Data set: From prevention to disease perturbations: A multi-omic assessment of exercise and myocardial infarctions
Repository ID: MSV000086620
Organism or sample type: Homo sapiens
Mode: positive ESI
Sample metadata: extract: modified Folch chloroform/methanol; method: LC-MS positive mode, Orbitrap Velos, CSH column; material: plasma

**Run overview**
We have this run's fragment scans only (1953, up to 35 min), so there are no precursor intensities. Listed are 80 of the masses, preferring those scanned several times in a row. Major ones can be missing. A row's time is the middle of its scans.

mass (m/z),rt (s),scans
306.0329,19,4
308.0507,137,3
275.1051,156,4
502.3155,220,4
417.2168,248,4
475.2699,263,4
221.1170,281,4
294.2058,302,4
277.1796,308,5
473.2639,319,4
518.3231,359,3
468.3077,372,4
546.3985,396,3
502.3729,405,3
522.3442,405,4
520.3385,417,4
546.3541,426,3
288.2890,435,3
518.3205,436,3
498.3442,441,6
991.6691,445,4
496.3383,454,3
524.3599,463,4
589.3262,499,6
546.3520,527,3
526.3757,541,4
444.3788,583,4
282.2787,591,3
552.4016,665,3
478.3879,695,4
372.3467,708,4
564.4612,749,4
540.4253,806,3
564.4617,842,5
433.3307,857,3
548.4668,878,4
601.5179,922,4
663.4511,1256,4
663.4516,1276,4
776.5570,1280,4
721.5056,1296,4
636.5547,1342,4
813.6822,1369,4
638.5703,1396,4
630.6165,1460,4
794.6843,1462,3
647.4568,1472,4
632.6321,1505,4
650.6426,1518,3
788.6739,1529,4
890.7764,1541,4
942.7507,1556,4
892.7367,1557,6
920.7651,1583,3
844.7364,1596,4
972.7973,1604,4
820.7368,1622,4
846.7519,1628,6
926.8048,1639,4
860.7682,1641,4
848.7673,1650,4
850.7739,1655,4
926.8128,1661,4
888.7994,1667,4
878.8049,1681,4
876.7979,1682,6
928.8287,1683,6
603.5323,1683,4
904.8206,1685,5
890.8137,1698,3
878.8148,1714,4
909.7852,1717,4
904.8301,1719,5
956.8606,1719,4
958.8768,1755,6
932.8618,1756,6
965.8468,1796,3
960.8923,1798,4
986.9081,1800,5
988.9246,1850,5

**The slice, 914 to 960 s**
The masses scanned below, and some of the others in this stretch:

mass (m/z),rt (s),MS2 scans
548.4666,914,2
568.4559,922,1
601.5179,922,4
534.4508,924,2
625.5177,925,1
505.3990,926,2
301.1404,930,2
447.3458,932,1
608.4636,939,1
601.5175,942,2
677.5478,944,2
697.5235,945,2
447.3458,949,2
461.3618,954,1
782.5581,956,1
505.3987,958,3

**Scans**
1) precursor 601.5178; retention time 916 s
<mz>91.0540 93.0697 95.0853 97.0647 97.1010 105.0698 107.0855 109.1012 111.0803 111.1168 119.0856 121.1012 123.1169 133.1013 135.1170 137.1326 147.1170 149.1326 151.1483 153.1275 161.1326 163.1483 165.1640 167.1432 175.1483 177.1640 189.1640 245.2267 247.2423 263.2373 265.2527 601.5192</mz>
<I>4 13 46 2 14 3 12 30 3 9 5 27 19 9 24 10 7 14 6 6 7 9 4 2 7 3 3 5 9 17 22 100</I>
C39H69O4+; most likely C39H70O5 as [M+H-H2O]+. No structure assigned.
Peak formulas, by exact mass: 91.0540: C7H7+ | 93.0697: C7H9+ | 95.0853: C7H11+ | 97.0647: C6H9O+ | 97.1010: C7H13+ | 105.0698: C8H9+ | 107.0855: C8H11+ | 109.1012: C8H13+ | 111.0803: C7H11O+ | 111.1168: C8H15+ | 119.0856: C9H11+ | 121.1012: C9H13+ | 123.1169: C9H15+ | 133.1013: C10H13+ | 135.1170: C10H15+ | 137.1326: C10H17+ | 147.1170: C11H15+ | 149.1326: C11H17+ | 151.1483: C11H19+ | 153.1275: C10H17O+ | 161.1326: C12H17+ | 163.1483: C12H19+ | 165.1640: C12H21+ | 167.1432: C11H19O+ | 175.1483: C13H19+ | 177.1640: C13H21+ | 189.1640: C14H21+ | 245.2267: C18H29+ | 247.2423: C18H31+ | 263.2373: C18H31O+ | 265.2527: C18H33O+ | 601.5192: C39H69O4+ precursor

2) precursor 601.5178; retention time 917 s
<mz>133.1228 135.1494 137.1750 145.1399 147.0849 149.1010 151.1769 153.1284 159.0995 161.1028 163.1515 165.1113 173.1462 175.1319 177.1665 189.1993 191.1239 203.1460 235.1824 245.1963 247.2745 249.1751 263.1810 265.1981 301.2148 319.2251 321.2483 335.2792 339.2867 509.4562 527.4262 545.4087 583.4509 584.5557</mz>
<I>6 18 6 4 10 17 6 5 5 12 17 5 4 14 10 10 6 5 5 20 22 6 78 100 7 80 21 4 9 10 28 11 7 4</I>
Best ion formula, uncertain: C39H69O4+. Much of the strong signal is not assigned to this ion.

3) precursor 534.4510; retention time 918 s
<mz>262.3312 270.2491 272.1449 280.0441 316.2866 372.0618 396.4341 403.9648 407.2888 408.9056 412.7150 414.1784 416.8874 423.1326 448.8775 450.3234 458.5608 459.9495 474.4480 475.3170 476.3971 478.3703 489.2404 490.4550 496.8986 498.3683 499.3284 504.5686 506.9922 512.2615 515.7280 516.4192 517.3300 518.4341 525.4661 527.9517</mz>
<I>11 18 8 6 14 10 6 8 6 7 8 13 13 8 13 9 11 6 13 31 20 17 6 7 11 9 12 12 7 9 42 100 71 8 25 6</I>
Best ion formula, uncertain: C33H60NO4+. A better scan would help confirm this. Much of the strong signal is not assigned to this ion.

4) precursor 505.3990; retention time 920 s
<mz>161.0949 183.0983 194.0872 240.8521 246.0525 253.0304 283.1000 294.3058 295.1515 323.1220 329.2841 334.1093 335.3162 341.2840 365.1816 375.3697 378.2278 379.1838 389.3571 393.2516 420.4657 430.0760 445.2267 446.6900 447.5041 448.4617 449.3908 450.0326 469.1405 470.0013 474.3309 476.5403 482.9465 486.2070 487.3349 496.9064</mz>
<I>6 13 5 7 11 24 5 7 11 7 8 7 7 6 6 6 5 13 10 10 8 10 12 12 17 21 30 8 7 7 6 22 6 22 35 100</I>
Likely siloxane background ion. A better scan would help confirm this.

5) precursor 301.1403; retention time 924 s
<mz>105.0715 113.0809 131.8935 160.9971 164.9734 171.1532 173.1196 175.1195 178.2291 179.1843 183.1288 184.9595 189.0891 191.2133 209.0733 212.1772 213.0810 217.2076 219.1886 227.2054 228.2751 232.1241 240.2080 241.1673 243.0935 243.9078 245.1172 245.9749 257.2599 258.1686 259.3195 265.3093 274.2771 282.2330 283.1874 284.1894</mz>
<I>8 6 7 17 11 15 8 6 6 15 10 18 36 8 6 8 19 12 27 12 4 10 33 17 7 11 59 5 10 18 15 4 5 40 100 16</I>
Best ion formula, uncertain: C16H22NaO4+.

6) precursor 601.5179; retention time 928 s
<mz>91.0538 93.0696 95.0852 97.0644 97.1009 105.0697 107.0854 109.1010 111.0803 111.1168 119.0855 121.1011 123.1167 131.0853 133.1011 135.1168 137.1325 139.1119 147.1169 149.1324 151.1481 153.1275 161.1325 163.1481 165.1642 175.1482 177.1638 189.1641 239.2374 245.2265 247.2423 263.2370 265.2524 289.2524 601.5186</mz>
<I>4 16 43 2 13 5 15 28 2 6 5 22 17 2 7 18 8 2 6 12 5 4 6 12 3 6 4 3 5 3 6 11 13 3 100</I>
C39H69O4+; most likely C39H70O5 as [M+H-H2O]+. No structure assigned.
Peak formulas, by exact mass: 91.0538: C7H7+ | 93.0696: C7H9+ | 95.0852: C7H11+ | 97.0644: C6H9O+ | 97.1009: C7H13+ | 105.0697: C8H9+ | 107.0854: C8H11+ | 109.1010: C8H13+ | 111.0803: C7H11O+ | 111.1168: C8H15+ | 119.0855: C9H11+ | 121.1011: C9H13+ | 123.1167: C9H15+ | 131.0853: C10H11+ | 133.1011: C10H13+ | 135.1168: C10H15+ | 137.1325: C10H17+ | 139.1119: C9H15O+ | 147.1169: C11H15+ | 149.1324: C11H17+ | 151.1481: C11H19+ | 153.1275: C10H17O+ | 161.1325: C12H17+ | 163.1481: C12H19+ | 165.1642: C12H21+ | 175.1482: C13H19+ | 177.1638: C13H21+ | 189.1641: C14H21+ | 239.2374: C16H31O+ | 245.2265: C18H29+ | 247.2423: C18H31+ | 263.2370: C18H31O+ | 265.2524: C18H33O+ | 289.2524: C20H33O+ | 601.5186: C39H69O4+ precursor

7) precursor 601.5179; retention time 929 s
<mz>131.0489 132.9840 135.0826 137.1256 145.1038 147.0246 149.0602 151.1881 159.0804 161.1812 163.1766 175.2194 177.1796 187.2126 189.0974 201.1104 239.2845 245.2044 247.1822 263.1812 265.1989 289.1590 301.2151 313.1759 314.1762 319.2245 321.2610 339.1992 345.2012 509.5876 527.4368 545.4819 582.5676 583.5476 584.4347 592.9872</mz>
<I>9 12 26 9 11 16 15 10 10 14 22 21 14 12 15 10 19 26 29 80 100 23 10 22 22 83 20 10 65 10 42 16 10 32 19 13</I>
Best ion formula, uncertain: C39H69O4+. Much of the strong signal is not assigned to this ion.

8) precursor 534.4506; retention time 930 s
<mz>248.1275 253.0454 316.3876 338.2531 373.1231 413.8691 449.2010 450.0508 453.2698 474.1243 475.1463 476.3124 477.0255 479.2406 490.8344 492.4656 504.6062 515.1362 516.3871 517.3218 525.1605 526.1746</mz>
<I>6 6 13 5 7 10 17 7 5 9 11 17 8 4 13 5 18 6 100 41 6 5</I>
Best ion formula, uncertain: C33H60NO4+. A better scan would help confirm this. Much of the strong signal is not assigned to this ion.

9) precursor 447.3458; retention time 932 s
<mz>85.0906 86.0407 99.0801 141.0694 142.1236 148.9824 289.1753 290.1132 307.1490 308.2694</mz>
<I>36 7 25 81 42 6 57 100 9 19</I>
Best ion formula, uncertain: C28H47O4+. Much of the strong signal is not assigned to this ion.

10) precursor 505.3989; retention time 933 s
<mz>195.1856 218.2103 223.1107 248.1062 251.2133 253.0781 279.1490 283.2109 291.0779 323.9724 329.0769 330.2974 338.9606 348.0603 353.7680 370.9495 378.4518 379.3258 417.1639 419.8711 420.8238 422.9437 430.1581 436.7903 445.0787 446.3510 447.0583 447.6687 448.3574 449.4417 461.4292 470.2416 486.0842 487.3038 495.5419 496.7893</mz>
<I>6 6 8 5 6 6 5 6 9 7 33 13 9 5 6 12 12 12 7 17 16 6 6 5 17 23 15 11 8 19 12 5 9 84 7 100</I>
Likely siloxane background ion. A better scan would help confirm this.

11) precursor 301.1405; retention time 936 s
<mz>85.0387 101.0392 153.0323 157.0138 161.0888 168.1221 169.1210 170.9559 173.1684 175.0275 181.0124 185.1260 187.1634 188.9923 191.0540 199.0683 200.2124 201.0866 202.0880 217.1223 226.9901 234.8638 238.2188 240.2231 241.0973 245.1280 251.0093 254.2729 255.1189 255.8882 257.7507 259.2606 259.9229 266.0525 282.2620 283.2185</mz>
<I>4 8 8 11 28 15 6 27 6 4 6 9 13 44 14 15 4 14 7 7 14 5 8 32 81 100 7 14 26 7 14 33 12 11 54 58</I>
Best ion formula, uncertain: C16H22NaO4+. A better scan would help confirm this.

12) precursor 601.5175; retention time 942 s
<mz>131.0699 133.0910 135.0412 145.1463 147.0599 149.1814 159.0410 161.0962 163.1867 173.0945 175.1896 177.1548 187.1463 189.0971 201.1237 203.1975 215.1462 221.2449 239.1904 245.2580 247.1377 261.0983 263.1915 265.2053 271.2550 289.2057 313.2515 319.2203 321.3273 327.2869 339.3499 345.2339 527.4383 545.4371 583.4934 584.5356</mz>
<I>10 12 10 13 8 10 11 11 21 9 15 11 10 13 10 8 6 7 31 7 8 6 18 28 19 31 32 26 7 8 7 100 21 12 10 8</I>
The ion is C39H69O4+. A better scan would help confirm this. Much of the strong signal is not assigned to this ion.

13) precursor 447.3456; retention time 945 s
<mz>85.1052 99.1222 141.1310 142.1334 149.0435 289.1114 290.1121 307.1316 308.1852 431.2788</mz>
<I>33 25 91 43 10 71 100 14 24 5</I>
Best ion formula, uncertain: C28H47O4+. A better scan would help confirm this. Much of the strong signal is not assigned to this ion.

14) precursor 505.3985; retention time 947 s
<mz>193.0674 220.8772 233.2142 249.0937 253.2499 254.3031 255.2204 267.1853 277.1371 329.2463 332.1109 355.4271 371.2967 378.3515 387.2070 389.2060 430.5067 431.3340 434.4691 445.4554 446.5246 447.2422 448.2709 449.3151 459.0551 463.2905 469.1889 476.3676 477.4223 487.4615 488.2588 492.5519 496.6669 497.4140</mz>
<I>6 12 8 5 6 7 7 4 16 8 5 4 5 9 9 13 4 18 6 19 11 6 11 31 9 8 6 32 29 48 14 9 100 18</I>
Likely siloxane background ion. A better scan would help confirm this.

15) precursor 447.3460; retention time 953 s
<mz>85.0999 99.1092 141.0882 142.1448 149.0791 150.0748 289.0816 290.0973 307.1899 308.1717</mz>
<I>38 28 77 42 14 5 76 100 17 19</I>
Best ion formula, uncertain: C28H47O4+. A better scan would help confirm this. Much of the strong signal is not assigned to this ion.

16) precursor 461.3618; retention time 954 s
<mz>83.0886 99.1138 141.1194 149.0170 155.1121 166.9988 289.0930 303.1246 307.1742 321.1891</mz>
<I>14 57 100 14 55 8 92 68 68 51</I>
The ion is C29H49O4+. A better scan would help confirm this. Much of the strong signal is not assigned to this ion.

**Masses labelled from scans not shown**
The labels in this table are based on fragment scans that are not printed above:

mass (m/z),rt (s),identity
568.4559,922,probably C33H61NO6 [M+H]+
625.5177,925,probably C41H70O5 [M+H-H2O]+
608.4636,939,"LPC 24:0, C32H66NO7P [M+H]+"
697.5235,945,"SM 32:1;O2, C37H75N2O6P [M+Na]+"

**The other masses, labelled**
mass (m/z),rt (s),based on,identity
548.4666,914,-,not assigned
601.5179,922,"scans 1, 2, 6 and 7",probably C39H70O5 [M+H-H2O]+
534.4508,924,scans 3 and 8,tentatively C33H60NO4+ (the spectrum may be mixed)
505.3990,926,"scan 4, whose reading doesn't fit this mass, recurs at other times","not assigned (perhaps background, or a peak's tail)"
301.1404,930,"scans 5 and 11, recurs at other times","tentatively C16H22NaO4+ (perhaps background, or a peak's tail)"
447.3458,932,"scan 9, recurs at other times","tentatively C28H47O4+ (the spectrum may be mixed) (perhaps background, or a peak's tail)"
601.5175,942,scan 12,probably C39H69O4+ (the spectrum may be mixed)
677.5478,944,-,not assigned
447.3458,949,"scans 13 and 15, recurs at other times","tentatively C28H47O4+ (the spectrum may be mixed) (perhaps background, or a peak's tail)"
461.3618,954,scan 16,probably C29H49O4+ (the spectrum may be mixed)
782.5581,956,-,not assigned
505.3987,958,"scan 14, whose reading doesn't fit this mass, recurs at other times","not assigned (perhaps background, or a peak's tail)"